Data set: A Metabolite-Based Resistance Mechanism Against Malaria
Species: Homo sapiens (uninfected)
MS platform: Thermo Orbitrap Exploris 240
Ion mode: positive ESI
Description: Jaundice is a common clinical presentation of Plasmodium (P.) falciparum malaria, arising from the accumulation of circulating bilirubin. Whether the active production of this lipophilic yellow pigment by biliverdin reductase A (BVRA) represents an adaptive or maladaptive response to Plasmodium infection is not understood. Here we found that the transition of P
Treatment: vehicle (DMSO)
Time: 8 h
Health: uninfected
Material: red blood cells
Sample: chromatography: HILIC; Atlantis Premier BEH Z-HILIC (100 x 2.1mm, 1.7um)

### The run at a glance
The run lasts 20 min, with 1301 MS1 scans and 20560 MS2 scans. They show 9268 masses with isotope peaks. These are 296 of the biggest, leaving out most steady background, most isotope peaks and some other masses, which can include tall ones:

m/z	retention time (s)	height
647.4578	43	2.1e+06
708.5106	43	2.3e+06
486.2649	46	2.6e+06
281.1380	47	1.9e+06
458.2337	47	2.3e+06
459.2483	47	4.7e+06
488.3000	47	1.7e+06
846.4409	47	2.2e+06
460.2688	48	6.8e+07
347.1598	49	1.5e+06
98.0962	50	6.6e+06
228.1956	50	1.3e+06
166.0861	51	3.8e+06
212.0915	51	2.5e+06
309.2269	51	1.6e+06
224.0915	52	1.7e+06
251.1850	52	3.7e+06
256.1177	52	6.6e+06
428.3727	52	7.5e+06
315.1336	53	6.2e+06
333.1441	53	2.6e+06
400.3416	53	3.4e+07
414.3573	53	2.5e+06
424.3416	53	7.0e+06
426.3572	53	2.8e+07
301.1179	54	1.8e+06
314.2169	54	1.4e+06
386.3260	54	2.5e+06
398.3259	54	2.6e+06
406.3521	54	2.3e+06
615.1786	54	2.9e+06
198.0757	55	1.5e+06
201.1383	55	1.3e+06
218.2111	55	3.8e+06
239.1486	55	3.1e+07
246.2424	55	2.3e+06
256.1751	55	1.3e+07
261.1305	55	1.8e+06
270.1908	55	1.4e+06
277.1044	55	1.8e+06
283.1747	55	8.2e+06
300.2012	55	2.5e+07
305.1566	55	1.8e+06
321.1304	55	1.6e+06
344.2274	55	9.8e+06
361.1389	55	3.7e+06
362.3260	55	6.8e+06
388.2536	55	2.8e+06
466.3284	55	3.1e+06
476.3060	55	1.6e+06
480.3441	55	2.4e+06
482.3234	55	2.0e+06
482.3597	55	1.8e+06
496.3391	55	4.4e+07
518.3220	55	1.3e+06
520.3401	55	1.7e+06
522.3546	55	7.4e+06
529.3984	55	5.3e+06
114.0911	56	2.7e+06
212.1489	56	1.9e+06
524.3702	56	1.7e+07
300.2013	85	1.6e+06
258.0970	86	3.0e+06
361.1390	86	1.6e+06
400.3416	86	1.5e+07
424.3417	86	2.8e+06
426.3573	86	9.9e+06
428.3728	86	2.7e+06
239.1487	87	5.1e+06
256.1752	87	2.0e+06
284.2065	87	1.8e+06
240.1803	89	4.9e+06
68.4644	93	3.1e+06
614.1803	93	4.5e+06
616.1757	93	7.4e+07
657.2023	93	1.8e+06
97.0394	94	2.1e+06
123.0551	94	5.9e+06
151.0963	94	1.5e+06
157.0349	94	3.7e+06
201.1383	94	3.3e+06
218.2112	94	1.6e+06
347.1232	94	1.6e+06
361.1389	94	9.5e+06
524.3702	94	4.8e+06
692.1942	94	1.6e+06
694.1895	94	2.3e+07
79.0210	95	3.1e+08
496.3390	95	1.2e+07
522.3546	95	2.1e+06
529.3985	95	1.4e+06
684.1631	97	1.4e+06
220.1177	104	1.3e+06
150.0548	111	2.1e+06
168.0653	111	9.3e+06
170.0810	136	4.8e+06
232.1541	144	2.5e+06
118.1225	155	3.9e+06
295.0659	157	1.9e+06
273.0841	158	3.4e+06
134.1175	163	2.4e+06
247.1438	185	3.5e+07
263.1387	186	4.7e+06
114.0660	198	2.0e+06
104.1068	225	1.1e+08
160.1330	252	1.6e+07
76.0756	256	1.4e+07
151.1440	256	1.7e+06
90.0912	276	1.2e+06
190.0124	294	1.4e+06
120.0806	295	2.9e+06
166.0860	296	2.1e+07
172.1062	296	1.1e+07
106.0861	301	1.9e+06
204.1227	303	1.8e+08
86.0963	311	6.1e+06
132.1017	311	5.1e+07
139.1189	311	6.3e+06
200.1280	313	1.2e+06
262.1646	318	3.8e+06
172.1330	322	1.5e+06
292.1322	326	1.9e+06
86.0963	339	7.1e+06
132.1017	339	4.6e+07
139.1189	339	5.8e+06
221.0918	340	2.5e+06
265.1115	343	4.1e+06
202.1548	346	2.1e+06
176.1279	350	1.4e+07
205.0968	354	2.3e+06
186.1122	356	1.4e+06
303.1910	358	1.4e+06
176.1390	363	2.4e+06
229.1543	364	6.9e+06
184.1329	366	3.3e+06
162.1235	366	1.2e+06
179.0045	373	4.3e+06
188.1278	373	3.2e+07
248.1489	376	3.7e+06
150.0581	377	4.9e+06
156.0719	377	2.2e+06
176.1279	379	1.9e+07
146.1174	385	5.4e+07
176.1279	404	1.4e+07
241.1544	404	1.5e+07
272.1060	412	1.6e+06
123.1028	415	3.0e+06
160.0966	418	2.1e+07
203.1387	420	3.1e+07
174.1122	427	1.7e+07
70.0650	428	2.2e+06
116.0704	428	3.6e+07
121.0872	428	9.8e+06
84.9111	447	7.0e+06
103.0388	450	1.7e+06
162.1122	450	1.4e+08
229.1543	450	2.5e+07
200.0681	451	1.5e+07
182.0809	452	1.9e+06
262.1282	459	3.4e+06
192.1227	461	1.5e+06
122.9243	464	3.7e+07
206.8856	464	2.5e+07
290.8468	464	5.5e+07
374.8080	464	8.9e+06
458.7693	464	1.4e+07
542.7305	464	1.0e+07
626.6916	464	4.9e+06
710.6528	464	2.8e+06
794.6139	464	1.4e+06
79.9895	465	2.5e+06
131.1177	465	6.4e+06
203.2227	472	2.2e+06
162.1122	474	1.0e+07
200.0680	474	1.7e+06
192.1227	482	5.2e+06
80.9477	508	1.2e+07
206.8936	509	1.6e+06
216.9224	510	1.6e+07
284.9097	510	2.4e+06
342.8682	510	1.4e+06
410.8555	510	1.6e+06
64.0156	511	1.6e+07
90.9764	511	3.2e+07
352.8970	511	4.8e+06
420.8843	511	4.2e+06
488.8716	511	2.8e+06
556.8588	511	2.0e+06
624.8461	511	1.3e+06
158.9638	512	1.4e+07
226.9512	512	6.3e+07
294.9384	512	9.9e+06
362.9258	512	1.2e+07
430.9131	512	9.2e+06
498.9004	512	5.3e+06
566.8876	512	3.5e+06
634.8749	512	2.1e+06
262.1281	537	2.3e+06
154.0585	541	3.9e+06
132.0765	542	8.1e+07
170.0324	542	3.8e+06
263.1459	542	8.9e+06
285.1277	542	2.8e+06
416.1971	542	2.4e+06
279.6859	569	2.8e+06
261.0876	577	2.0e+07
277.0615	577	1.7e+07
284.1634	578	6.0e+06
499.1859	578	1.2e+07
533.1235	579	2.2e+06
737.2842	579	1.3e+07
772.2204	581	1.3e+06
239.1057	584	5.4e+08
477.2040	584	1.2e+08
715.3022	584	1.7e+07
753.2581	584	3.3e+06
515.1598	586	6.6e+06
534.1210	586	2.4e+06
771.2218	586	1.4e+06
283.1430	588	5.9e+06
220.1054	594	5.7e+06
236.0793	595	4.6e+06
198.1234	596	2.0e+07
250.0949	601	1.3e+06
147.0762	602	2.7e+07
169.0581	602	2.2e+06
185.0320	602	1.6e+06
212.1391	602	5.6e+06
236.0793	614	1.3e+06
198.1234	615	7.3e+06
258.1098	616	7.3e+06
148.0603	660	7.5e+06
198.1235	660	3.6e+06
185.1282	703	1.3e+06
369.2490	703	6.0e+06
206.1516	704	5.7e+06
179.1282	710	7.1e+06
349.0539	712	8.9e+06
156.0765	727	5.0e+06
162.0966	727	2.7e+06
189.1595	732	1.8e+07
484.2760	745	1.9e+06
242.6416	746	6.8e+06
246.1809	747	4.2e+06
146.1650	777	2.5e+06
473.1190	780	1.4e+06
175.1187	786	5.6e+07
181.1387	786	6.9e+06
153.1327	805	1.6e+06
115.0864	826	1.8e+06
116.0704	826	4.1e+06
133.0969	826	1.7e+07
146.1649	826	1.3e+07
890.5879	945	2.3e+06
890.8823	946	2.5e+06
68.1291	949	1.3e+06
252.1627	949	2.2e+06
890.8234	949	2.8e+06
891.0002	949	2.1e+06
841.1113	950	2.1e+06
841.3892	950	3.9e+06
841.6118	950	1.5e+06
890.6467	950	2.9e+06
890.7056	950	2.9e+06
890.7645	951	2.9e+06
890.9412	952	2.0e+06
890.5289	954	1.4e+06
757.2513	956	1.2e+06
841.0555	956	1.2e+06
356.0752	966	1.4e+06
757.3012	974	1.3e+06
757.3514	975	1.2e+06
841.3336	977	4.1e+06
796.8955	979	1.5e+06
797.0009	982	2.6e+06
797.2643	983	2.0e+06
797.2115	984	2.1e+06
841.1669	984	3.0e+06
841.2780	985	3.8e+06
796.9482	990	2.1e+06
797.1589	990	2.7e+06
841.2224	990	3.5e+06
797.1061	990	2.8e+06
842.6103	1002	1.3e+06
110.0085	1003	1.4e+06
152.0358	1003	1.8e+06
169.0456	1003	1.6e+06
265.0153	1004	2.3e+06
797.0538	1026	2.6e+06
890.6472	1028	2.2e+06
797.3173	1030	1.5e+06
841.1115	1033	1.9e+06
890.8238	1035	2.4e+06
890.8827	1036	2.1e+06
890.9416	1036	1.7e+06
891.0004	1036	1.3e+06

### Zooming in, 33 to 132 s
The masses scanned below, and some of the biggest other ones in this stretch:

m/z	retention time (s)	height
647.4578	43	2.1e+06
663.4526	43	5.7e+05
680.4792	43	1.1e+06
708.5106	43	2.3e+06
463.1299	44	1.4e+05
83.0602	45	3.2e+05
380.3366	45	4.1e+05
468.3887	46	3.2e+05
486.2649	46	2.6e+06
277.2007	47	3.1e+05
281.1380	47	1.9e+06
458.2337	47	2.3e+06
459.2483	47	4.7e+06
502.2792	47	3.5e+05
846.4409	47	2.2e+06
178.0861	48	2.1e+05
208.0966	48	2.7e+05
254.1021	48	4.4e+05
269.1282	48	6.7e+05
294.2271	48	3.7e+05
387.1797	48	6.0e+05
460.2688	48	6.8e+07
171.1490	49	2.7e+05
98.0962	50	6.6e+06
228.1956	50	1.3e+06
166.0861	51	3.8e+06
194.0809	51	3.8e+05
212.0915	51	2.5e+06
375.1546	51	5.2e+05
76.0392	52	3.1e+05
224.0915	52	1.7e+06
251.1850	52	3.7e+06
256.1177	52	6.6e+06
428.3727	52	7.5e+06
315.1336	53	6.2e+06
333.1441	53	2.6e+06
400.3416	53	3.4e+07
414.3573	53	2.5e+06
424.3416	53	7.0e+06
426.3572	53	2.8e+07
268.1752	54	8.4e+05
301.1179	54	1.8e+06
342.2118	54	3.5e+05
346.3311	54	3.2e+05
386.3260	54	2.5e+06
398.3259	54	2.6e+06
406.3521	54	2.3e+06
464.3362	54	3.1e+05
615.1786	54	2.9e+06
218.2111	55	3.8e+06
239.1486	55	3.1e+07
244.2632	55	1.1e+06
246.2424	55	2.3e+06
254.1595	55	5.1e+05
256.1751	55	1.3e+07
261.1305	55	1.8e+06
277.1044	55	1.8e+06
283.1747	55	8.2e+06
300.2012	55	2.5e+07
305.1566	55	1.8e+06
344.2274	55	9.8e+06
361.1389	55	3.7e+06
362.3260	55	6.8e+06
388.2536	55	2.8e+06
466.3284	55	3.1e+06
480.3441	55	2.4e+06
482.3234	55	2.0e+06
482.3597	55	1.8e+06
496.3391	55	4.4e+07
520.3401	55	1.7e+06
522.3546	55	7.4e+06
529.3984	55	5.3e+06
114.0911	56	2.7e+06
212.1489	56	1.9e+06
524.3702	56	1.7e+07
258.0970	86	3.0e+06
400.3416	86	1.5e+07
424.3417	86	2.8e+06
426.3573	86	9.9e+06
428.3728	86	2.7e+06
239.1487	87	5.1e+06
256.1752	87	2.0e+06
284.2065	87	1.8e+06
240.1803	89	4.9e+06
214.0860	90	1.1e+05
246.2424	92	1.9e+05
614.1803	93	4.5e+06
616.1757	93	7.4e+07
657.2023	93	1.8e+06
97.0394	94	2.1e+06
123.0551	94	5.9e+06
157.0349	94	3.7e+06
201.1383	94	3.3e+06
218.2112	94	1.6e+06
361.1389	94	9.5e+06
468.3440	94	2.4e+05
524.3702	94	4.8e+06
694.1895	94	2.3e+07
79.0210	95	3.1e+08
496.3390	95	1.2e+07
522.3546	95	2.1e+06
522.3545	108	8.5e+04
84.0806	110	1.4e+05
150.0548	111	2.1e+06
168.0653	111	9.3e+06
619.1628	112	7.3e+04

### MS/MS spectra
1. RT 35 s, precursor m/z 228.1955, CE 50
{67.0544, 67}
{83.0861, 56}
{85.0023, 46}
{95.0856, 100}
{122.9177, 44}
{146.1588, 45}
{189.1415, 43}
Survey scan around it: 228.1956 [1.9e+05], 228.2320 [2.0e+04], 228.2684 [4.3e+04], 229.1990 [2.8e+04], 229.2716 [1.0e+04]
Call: Composition C13H26NO2+; not identified further. This scan alone may not settle the call.
Annotated peaks: m/z 67.0544 C5H7+ (C8H19NO2 lost); m/z 83.0861 C6H11+ (C7H15NO2 lost); m/z 95.0856 C7H11+ (C6H15NO2 lost)

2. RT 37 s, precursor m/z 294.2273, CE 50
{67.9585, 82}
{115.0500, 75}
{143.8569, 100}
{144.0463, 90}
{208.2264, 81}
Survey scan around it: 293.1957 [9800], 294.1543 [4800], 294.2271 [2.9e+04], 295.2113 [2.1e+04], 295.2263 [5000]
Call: Composition C14H32NO5+; not identified further. This scan alone may not settle the call. Some main peaks are unassigned, so the spectrum may be mixed.

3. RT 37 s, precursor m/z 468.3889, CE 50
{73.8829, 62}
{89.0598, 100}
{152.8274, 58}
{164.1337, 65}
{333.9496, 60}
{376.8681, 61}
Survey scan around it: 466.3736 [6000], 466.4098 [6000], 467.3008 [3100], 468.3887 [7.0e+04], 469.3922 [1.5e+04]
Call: Ion formula probably C24H54NO7+. Some main peaks are unassigned, so the spectrum may be mixed.

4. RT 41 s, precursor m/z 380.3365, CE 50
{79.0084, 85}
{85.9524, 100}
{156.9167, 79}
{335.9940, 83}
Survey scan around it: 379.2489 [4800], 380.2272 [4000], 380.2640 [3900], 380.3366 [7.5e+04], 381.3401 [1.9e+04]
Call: Ion formula probably C20H46NO5+. This scan alone may not settle the call. Some main peaks are unassigned, so the spectrum may be mixed.

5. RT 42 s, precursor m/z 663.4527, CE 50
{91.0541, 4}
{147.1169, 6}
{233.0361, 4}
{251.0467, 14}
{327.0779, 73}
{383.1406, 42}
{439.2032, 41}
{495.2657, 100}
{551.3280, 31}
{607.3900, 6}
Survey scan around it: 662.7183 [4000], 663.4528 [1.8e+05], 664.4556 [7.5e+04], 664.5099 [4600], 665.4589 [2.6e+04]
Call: [M+H]+ of C42H63O4P; probably Tris(2,4-di-tert-butylphenyl)phosphate, CC(C)(C)c1ccc(OP(=O)(Oc2ccc(C(C)(C)C)cc2C(C)(C)C)Oc2ccc(C(C)(C)C)cc2C(C)(C)C)c(C(C)(C)C)c1 or a near isomer.
Chance of each structure for C42H63O4P [M+H]+: Tris(2,4-di-tert-butylphenyl)phosphate, CC(C)(C)c1ccc(OP(=O)(Oc2ccc(C(C)(C)C)cc2C(C)(C)C)Oc2ccc(C(C)(C)C)cc2C(C)(C)C)c(C(C)(C)C)c1 (0.46); tris(3,5-ditert-butylphenyl) phosphate, CC(C)(C)c1cc(OP(=O)(Oc2cc(C(C)(C)C)cc(C(C)(C)C)c2)Oc2cc(C(C)(C)C)cc(C(C)(C)C)c2)cc(C(C)(C)C)c1 (0.05); tris[2-(2,4,4-trimethylpentan-2-yl)phenyl] phosphate, CC(C)(C)CC(C)(C)c1ccccc1OP(=O)(Oc1ccccc1C(C)(C)CC(C)(C)C)Oc1ccccc1C(C)(C)CC(C)(C)C (0.05); something else (0.44)
Annotated peaks: m/z 91.0541 C7H7+; m/z 147.1169 C11H15+; m/z 233.0361 C12H10O3P+; m/z 251.0467 C12H12O4P+; m/z 327.0779 C18H16O4P+; m/z 383.1406 C22H24O4P+; m/z 439.2032 C26H32O4P+; m/z 495.2657 C30H40O4P+ (C12H24 lost); m/z 551.3280 C34H48O4P+ (C8H16 lost); m/z 607.3900 C38H56O4P+ (C4H8 lost)

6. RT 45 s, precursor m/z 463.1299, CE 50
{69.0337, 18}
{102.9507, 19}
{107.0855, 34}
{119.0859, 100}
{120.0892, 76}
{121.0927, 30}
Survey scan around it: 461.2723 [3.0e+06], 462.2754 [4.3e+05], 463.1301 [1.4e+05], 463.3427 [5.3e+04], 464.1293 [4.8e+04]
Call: Low-mass fragments fit 119.0859 C9H11+, 107.0855 C8H11+, 69.0337 C4H5O+. Tentative formulas, best first: C16H23N4O12+, score 0.44. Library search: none.

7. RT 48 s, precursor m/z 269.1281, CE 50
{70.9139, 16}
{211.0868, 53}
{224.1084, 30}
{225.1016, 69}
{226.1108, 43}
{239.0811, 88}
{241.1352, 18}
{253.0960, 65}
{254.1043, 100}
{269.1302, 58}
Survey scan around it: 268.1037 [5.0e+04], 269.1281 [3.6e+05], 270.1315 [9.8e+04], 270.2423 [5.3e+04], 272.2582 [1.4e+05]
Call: Tentative formulas, best first: C16H17N2O2+, score 0.87. Top candidate: [M+H]+ of C16H16N2O2. Under C16H17N2O2+: assigned ions: 253.0960 C15H13N2O2+, 239.0811 C14H11N2O2+, 225.1016 C14H13N2O+, 211.0868 C13H11N2O+. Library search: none.

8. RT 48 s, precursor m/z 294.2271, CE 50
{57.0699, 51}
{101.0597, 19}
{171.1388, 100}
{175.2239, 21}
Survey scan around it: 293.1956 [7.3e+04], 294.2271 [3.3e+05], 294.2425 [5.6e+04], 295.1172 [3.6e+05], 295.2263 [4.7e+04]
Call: Composition C14H32NO5+; not identified further. Some main peaks are unassigned, so the spectrum may be mixed.

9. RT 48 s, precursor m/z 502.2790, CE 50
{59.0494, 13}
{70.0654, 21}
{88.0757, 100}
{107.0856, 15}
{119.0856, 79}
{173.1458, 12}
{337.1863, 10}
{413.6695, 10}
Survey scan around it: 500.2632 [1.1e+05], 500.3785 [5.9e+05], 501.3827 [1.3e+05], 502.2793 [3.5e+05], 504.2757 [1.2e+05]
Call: Tentative formulas, best first: C28H40NO7+, score 0.80. Under C28H40NO7+: fragment formulas: 119.0856 C9H11+, 107.0856 C8H11+, 88.0757 C4H10NO+, 70.0654 C4H8N+, 59.0494 C3H7O+. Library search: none.

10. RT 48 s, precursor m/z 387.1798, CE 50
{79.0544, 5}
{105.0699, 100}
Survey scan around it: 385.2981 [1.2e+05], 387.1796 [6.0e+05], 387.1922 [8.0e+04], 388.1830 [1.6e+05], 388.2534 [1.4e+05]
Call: Ion formula probably C22H27O6+.
Annotated peaks: m/z 79.0544 C6H7+; m/z 105.0699 C8H9+

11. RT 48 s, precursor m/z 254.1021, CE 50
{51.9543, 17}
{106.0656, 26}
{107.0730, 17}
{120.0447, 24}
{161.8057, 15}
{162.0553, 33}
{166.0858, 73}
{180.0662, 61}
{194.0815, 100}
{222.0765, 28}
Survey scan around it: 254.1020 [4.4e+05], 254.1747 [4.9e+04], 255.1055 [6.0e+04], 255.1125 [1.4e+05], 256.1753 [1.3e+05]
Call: C12H16NO5+; most likely C12H15NO5 as [M+H]+. No structure assigned.
Chance of each structure for C12H15NO5 [M+H]+: COC(=O)CCc1c(C=O)[nH]c(C(=O)OC)c1C (0.06); COC(=O)CCc1c[nH]c(C=O)c1CC(=O)OC (0.06); something else (0.88)
Annotated peaks: m/z 106.0656 C7H8N+ (C5H8O5 lost); m/z 107.0730 C7H9N+•; m/z 120.0447 C7H6NO+ (C5H10O4 lost); m/z 162.0553 C9H8NO2+ (C3H8O3 lost); m/z 166.0858 C9H12NO2+ (C3H4O3 lost); m/z 180.0662 C9H10NO3+ (C3H6O2 lost); m/z 194.0815 C10H12NO3+ (C2H4O2 lost); m/z 222.0765 C11H12NO4+ (CH4O lost)

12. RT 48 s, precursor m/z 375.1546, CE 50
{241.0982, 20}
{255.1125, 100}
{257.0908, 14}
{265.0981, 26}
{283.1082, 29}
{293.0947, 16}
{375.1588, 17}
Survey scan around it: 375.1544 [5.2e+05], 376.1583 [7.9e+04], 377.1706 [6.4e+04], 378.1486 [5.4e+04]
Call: C19H23N2O6+; most likely C19H22N2O6 as [M+H]+. No structure assigned.
Annotated peaks: m/z 255.1125 C15H15N2O2+ (C4H8O4 lost); m/z 283.1082 C16H15N2O3+ (C3H8O3 lost); m/z 375.1588 precursor

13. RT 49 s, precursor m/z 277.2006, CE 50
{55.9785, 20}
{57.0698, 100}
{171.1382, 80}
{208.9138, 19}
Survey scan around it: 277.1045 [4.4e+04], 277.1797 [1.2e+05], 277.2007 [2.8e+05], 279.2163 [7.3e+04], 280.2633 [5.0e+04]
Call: C14H29O5+; most likely C14H28O5 as [M+H]+. No structure assigned.
Annotated peaks: m/z 57.0698 C4H9+; m/z 171.1382 C10H19O2+ (C4H10O3 lost)

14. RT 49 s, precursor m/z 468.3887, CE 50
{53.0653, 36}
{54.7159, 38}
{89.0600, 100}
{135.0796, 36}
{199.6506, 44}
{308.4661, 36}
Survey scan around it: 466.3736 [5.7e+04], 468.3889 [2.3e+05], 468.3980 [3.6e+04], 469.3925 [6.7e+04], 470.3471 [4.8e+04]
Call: Ion formula probably C24H54NO7+. This scan alone may not settle the call. Some main peaks are unassigned, so the spectrum may be mixed.

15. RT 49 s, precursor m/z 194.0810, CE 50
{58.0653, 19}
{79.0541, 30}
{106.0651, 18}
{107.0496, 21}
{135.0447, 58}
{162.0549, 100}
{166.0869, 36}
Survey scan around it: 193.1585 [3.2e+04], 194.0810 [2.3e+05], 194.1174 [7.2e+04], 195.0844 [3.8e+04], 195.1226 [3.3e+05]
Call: C10H12NO3+; most likely C10H11NO3 as [M+H]+. No structure assigned.
Annotated peaks: m/z 58.0653 C3H8N+ (C7H4O3 lost); m/z 79.0541 C6H7+ (C4H5NO3 lost); m/z 106.0651 C7H8N+ (C3H4O3 lost); m/z 107.0496 C7H7O+ (C3H5NO2 lost); m/z 135.0447 C8H7O2+ (C2H5NO lost); m/z 162.0549 C9H8NO2+ (CH4O lost); m/z 166.0869 C9H12NO2+ (CO lost)

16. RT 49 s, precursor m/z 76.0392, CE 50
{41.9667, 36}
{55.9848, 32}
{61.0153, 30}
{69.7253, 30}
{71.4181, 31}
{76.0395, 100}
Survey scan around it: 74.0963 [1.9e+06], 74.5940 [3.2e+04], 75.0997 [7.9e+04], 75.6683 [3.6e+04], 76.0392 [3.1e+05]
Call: Ion formula probably C2H6NO2+.

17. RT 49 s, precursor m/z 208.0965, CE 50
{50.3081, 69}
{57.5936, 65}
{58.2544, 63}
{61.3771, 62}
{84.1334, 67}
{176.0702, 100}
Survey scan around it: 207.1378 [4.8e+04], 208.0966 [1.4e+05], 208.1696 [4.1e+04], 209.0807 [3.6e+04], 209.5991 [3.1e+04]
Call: Composition C11H14NO3+; not identified further. This scan alone may not settle the call. Some main peaks are unassigned, so the spectrum may be mixed.

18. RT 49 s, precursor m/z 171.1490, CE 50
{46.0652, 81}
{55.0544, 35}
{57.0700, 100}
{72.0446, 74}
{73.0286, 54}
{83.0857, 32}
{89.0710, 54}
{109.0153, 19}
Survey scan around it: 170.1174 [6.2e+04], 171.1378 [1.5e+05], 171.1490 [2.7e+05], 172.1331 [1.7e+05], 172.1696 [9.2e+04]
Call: Tentatively 3-Cyclohexyl-1,1-dimethylurea, CN(C)C(=O)NC1CCCCC1 (C9H18N2O, [M+H]+).
Chance of each structure for C9H18N2O [M+H]+: 3-Cyclohexyl-1,1-dimethylurea, CN(C)C(=O)NC1CCCCC1 (0.52); N,N,4,4,6-pentamethyl-5,6-dihydro-1,3-oxazin-2-amine, CC1CC(C)(C)N=C(N(C)C)O1 (0.05); something else (0.43)
Annotated peaks: m/z 46.0652 C2H8N+ (C7H11NO lost); m/z 55.0544 C4H7+ (C5H12N2O lost); m/z 57.0700 C4H9+ (C5H10N2O lost); m/z 72.0446 C3H6NO+ (C6H13N lost); m/z 83.0857 C6H11+ (C3H8N2O lost); m/z 89.0710 C3H9N2O+ (C6H10 lost)

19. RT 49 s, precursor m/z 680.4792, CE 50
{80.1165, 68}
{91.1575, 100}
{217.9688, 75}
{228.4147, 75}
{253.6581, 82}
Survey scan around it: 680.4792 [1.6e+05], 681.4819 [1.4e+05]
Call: Comes out with scan 5, and the two masses fit one molecule, C42H63O4P, as [M+H]+ there and [M+NH4]+ here. That would make the ion C42H67NO4P+.

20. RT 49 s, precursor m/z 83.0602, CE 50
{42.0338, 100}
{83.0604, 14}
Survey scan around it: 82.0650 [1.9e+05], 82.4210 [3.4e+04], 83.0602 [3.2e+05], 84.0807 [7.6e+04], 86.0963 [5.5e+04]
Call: Composition C4H7N2+; not identified further. This scan alone may not settle the call.
Annotated peaks: m/z 42.0338 C2H4N+ (C2H3N lost); m/z 83.0604 precursor

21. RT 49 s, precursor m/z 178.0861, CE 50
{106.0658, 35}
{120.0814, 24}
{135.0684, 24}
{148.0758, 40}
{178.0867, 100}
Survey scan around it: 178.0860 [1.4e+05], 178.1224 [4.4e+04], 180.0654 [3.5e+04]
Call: C10H12NO2+; most likely C10H11NO2 as [M+H]+. No structure assigned.
Annotated peaks: m/z 106.0658 C7H8N+ (C3H4O2 lost); m/z 120.0814 C8H10N+ (C2H2O2 lost); m/z 135.0684 C8H9NO+•; m/z 148.0758 C9H10NO+ (CH2O lost); m/z 178.0867 precursor

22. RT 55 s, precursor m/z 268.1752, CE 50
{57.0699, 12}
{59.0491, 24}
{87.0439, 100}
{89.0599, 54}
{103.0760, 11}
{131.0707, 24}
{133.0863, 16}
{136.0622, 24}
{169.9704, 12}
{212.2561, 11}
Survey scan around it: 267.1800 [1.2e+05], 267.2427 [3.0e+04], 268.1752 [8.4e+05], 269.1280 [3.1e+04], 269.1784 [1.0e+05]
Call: C11H26NO6+; most likely C11H22O6 as [M+NH4]+. No structure assigned.
Chance of each structure for C11H22O6 [M+NH4]+: COCCOCCOCCOCCOCC=O (0.33); methyl 3-[2-[2-(2-methoxyethoxy)ethoxy]ethoxy]propanoate, COCCOCCOCCOCCC(=O)OC (0.06); something else (0.61)
Annotated peaks: m/z 57.0699 C4H9+; m/z 59.0491 C3H7O+; m/z 87.0439 C4H7O2+; m/z 89.0599 C4H9O2+ (C7H17NO4 lost); m/z 103.0760 C5H11O2+ (C6H15NO4 lost); m/z 131.0707 C6H11O3+; m/z 133.0863 C6H13O3+ (C5H13NO3 lost)

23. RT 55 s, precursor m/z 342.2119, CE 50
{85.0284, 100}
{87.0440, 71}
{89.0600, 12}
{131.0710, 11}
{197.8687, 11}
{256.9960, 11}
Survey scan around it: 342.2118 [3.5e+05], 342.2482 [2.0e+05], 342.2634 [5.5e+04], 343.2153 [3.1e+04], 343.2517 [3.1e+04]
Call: C14H32NO8+; most likely C14H28O8 as [M+NH4]+. No structure assigned.
Chance of each structure for C14H28O8 [M+NH4]+: formylmethyl hexaethylene glycol, O=CCOCCOCCOCCOCCOCCOCCO (0.29); something else (0.71)
Annotated peaks: m/z 85.0284 C4H5O2+; m/z 87.0440 C4H7O2+; m/z 89.0600 C4H9O2+; m/z 131.0710 C6H11O3+

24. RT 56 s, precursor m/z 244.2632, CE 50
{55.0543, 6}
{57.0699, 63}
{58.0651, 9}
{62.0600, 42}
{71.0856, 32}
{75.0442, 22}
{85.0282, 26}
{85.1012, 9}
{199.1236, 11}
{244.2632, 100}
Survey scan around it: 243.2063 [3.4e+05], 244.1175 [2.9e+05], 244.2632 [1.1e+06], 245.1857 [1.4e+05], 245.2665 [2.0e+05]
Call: C15H34NO+; most likely C15H33NO as [M+H]+. No structure assigned.
Chance of each structure for C15H33NO [M+H]+: 2-(tridecan-2-ylamino)ethanol, CCCCCCCCCCCC(C)NCCO (0.15); something else (0.85)
Annotated peaks: m/z 55.0543 C4H7+; m/z 57.0699 C4H9+ (C11H25NO lost); m/z 58.0651 C3H8N+ (C12H26O lost); m/z 62.0600 C2H8NO+ (C13H26 lost); m/z 71.0856 C5H11+ (C10H23NO lost); m/z 85.1012 C6H13+ (C9H21NO lost); m/z 244.2632 precursor

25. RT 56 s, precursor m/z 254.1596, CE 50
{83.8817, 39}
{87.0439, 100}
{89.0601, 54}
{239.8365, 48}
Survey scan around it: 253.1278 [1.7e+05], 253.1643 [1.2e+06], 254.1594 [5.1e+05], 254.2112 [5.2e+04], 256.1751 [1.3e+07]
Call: Composition C10H24NO6+; not identified further.
Annotated peaks: m/z 87.0439 C4H7O2+; m/z 89.0601 C4H9O2+ (C6H15NO4 lost)

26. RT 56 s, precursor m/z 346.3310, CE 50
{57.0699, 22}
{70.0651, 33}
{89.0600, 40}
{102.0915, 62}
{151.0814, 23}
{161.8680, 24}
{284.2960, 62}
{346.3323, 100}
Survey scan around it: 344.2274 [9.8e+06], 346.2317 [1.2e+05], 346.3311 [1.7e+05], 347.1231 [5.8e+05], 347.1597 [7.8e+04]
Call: Composition C20H44NO3+; not identified further.
Chance of each structure for C20H43NO3 [M+H]+: 2-[2-(2-hydroxyethoxy)ethyl-tetradecylamino]ethanol, CCCCCCCCCCCCCCN(CCO)CCOCCO (0.20); something else (0.80)
Annotated peaks: m/z 57.0699 C4H9+; m/z 70.0651 C4H8N+; m/z 102.0915 C5H12NO+; m/z 346.3323 precursor

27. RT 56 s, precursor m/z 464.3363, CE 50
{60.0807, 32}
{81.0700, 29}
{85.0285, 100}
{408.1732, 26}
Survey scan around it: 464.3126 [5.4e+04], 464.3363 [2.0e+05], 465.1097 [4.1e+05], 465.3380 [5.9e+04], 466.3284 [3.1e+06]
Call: Composition C27H46NO5+; not identified further.
Annotated peaks: m/z 60.0807 C3H10N+; m/z 81.0700 C6H9+; m/z 85.0285 C4H5O2+

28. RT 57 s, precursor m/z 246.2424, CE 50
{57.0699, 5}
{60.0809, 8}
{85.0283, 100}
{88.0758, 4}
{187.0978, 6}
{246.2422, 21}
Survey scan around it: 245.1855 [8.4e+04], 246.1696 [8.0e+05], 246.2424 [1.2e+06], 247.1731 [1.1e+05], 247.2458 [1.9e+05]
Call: Composition C14H32NO2+; not identified further.

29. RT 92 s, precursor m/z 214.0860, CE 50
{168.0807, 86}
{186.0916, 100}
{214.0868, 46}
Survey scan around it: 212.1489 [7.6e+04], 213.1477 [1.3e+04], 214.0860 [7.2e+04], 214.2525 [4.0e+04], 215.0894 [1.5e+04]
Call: C13H12NO2+; most likely C13H11NO2 as [M+H]+. No structure assigned. Likely class: Pyridines and derivatives.
Chance of each structure for C13H11NO2 [M+H]+: 5-benzylpyridine-2-carboxylic acid, O=C(O)c1ccc(Cc2ccccc2)cn1 (0.12); something else (0.88)
Annotated peaks: m/z 168.0807 C12H10N+ (CH2O2 lost); m/z 186.0916 C12H12NO+ (CO lost); m/z 214.0868 precursor

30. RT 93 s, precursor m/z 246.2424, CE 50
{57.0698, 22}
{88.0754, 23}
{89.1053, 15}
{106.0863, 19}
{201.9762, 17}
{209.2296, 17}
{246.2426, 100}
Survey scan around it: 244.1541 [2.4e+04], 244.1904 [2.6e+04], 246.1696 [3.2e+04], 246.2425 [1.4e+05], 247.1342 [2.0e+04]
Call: Composition C14H32NO2+; not identified further.
Chance of each structure: 2-[decyl(2-hydroxyethyl)amino]ethanol, CCCCCCCCCCN(CCO)CCO as [M+H]+ (0.27); Myristic acid, CCCCCCCCCCCCCC(=O)O as [M+NH4]+ (0.15); Methyl tridecanoate, CCCCCCCCCCCCC(=O)OC as [M+NH4]+ (0.04); something else (0.54)
Annotated peaks: m/z 57.0698 C4H9+ (C10H23NO2 lost); m/z 88.0754 C4H10NO+ (C10H22O lost); m/z 106.0863 C4H12NO2+ (C10H20 lost); m/z 246.2426 precursor

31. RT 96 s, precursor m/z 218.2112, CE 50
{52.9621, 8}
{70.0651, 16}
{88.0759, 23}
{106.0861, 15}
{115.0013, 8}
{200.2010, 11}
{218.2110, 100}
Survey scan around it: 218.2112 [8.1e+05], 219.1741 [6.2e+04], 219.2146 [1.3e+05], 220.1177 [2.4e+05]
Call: Composition C12H28NO2+; not identified further.
Annotated peaks: m/z 200.2010 C12H26NO+ (H2O lost); m/z 218.2110 precursor

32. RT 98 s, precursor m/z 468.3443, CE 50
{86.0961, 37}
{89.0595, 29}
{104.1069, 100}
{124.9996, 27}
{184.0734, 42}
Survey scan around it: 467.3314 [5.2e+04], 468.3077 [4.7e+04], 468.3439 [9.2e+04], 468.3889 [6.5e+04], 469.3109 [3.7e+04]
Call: Composition C23H51NO6P+; not identified further. May be an in-source fragment.
Annotated peaks: m/z 86.0961 C5H12N+; m/z 104.1069 C5H14NO+; m/z 124.9996 C2H6O4P+; m/z 184.0734 C5H15NO4P+

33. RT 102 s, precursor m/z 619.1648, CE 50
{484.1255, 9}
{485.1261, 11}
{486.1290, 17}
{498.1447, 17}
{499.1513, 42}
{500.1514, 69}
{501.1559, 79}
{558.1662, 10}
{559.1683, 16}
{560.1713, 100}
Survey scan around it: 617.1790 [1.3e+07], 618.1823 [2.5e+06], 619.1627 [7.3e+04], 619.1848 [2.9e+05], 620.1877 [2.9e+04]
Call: Tentative formulas, best first: C37H26F3N2O2S+, score 0.30. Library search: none. The spectrum may be mixed.

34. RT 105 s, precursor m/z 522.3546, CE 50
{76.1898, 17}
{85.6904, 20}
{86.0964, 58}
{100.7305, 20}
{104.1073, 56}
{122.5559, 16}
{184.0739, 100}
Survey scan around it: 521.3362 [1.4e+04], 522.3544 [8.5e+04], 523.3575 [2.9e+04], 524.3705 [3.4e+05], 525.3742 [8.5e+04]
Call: Composition C26H53NO7P+; not identified further. Likely class: Glycerophospholipids.
Annotated peaks: m/z 86.0964 C5H12N+; m/z 104.1073 C5H14NO+; m/z 184.0739 C5H15NO4P+

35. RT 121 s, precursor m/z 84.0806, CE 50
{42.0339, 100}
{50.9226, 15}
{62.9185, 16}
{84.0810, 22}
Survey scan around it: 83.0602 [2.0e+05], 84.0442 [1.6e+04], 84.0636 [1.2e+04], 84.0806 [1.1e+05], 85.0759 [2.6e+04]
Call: Composition C5H10N+; not identified further. May be an in-source fragment.
Annotated peaks: m/z 42.0339 C2H4N+ (C3H6 lost); m/z 84.0810 precursor

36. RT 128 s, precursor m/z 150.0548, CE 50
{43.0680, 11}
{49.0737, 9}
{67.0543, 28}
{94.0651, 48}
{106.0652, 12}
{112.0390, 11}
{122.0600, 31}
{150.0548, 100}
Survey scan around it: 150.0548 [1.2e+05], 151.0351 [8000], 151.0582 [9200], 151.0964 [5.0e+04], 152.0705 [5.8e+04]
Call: Composition C8H8NO2+; not identified further.
Annotated peaks: m/z 67.0543 C5H7+ (C3HNO2 lost); m/z 94.0651 C6H8N+ (C2O2 lost); m/z 106.0652 C7H8N+ (CO2 lost); m/z 112.0390 C5H6NO2+ (C3H2 lost); m/z 122.0600 C7H8NO+ (CO lost); m/z 150.0548 precursor

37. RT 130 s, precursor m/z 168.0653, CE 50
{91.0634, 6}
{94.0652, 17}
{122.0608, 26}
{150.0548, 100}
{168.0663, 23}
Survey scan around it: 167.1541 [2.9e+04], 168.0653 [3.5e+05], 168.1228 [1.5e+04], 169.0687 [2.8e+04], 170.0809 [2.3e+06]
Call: C8H10NO3+; most likely C8H9NO3 as [M+H]+. No structure assigned.
Chance of each structure for C8H9NO3 [M+H]+: Pyridoxal, Cc1ncc(CO)c(C=O)c1O (0.15); something else (0.85)
Annotated peaks: m/z 94.0652 C6H8N+ (C2H2O3 lost); m/z 122.0608 C7H8NO+ (CH2O2 lost); m/z 150.0548 C8H8NO2+ (H2O lost); m/z 168.0663 precursor

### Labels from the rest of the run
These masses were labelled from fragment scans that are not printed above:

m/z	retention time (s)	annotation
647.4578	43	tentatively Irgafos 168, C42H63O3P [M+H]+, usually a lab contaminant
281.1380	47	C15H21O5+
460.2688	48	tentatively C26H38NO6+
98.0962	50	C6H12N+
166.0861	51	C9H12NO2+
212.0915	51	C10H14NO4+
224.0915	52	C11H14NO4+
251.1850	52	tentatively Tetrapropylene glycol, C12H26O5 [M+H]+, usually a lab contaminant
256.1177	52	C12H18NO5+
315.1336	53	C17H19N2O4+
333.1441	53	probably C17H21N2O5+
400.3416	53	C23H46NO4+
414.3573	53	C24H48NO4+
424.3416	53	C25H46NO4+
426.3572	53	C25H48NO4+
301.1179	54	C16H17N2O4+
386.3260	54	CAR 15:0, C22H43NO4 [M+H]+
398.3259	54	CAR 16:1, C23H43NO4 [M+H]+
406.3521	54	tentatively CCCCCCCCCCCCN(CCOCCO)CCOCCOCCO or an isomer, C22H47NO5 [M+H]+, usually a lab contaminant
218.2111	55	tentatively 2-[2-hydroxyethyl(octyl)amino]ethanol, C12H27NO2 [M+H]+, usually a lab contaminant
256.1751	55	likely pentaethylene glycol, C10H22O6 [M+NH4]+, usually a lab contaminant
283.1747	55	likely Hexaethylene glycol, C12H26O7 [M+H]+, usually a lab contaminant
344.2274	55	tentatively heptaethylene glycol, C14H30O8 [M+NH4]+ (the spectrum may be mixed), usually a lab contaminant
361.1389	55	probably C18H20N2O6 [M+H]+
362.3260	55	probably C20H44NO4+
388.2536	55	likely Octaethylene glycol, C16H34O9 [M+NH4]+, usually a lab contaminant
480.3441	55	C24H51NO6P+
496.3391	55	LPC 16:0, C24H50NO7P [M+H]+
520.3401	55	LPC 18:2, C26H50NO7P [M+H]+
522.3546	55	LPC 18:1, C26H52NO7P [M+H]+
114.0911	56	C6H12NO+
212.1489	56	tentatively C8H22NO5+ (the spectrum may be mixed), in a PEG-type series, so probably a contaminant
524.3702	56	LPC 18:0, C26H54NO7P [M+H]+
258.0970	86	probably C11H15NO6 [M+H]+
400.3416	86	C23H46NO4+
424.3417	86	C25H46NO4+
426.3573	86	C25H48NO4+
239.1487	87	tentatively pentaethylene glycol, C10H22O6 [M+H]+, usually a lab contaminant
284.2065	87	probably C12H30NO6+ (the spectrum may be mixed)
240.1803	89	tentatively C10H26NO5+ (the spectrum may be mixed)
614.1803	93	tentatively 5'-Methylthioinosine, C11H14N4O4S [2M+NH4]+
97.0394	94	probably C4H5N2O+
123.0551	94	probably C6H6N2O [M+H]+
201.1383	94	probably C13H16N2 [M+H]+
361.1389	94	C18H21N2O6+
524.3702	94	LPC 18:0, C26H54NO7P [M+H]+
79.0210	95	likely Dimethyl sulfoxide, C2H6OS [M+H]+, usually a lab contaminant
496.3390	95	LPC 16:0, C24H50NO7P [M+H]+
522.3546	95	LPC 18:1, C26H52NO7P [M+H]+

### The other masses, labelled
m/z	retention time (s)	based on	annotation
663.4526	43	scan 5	likely Tris(2,4-di-tert-butylphenyl)phosphate or an isomer, C42H63O4P [M+H]+, usually a lab contaminant
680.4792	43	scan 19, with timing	probably [M+NH4]+ of the molecule that gives 663.4526 (likely Tris(2,4-di-tert-butylphenyl)phosphate or an isomer), usually a lab contaminant
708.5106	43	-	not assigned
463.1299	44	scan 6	not assigned
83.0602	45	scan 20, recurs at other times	probably C4H7N2+ (perhaps background, or a peak's tail)
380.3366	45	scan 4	tentatively C20H46NO5+ (the spectrum may be mixed), in a PEG-type series, so probably a contaminant
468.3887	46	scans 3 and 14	tentatively C24H54NO7+ (the spectrum may be mixed), in a PEG-type series, so probably a contaminant
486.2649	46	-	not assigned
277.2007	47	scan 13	probably C14H28O5 [M+H]+
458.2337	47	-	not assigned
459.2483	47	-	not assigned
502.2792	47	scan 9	not assigned
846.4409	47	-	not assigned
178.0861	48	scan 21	probably C10H11NO2 [M+H]+
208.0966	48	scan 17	probably C11H14NO3+ (the spectrum may be mixed)
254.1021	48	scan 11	probably C12H15NO5 [M+H]+
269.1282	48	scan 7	not assigned
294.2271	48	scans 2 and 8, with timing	probably [M+NH4]+ of the molecule that gives 277.2007 (C14H28O5)
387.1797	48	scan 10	tentatively C22H27O6+
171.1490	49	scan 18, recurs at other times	tentatively 3-Cyclohexyl-1,1-dimethylurea, C9H18N2O [M+H]+ (perhaps background, or a peak's tail)
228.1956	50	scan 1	probably C13H26NO2+
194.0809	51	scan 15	probably C10H11NO3 [M+H]+
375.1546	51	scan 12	probably C19H22N2O6 [M+H]+
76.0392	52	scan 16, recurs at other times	tentatively C2H6NO2+ (perhaps background, or a peak's tail)
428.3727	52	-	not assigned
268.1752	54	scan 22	probably C11H22O6 [M+NH4]+
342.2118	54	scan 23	probably C14H28O8 [M+NH4]+
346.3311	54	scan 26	C20H44NO3+, in a PEG-type series, so probably a contaminant
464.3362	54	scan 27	C27H46NO5+
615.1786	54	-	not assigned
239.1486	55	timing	probably [M+H]+ of the molecule that gives 256.1751 (likely pentaethylene glycol), usually a lab contaminant
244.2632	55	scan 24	probably C15H33NO [M+H]+
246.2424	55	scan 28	probably C14H32NO2+
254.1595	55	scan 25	C10H24NO6+
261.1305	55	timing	probably [M+Na]+ of the molecule that gives 256.1751 (likely pentaethylene glycol), usually a lab contaminant
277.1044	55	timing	probably [M+K]+ of the molecule that gives 256.1751 (likely pentaethylene glycol), usually a lab contaminant
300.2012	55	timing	probably [M+NH4]+ of the molecule that gives 283.1747 (likely Hexaethylene glycol), usually a lab contaminant
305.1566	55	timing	probably [M+Na]+ of the molecule that gives 283.1747 (likely Hexaethylene glycol), usually a lab contaminant
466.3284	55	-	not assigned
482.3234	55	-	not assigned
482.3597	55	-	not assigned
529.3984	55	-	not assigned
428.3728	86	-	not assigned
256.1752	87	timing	probably [M+NH4]+ of the molecule that gives 239.1487 (tentatively pentaethylene glycol), usually a lab contaminant
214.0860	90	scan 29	probably C13H11NO2 [M+H]+
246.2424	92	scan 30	C14H32NO2+
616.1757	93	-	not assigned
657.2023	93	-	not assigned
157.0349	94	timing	probably [2M+H]+ of the molecule that gives 79.0210 (likely Dimethyl sulfoxide), usually a lab contaminant
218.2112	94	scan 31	C12H28NO2+
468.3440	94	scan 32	C23H51NO6P+
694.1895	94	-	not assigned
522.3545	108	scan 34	C26H53NO7P+
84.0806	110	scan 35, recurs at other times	C5H10N+ (perhaps background, or a peak's tail)
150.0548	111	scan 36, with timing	probably [M+H-H2O]+ of the molecule that gives 168.0653 (C8H9NO3)
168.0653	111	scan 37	probably C8H9NO3 [M+H]+
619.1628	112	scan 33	not assigned

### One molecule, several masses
- At 43 s, 2 masses probably come from one molecule, likely Tris(2,4-di-tert-butylphenyl)phosphate or an isomer (C42H63O4P), usually a lab contaminant: 663.4526 [M+H]+ and 680.4792 [M+NH4]+.
- At 47 s, 2 masses probably come from one molecule, C14H28O5: 277.2007 [M+H]+ and 294.2271 [M+NH4]+.
- At 55 s, 4 masses probably come from one molecule, likely pentaethylene glycol (C10H22O6), usually a lab contaminant: 256.1751 [M+NH4]+, 239.1486 [M+H]+, 261.1305 [M+Na]+ and 277.1044 [M+K]+.
- At 55 s, 3 masses probably come from one molecule, likely Hexaethylene glycol (C12H26O7), usually a lab contaminant: 283.1747 [M+H]+, 305.1566 [M+Na]+ and 300.2012 [M+NH4]+.
- At 87 s, 2 masses probably come from one molecule, tentatively pentaethylene glycol (C10H22O6), usually a lab contaminant: 239.1487 [M+H]+ and 256.1752 [M+NH4]+.
- At 95 s, 2 masses probably come from one molecule, likely Dimethyl sulfoxide (C2H6OS), usually a lab contaminant: 79.0210 [M+H]+ and 157.0349 [2M+H]+.
- At 111 s, 2 masses probably come from one molecule, C8H9NO3: 168.0653 [M+H]+ and 150.0548 [M+H-H2O]+.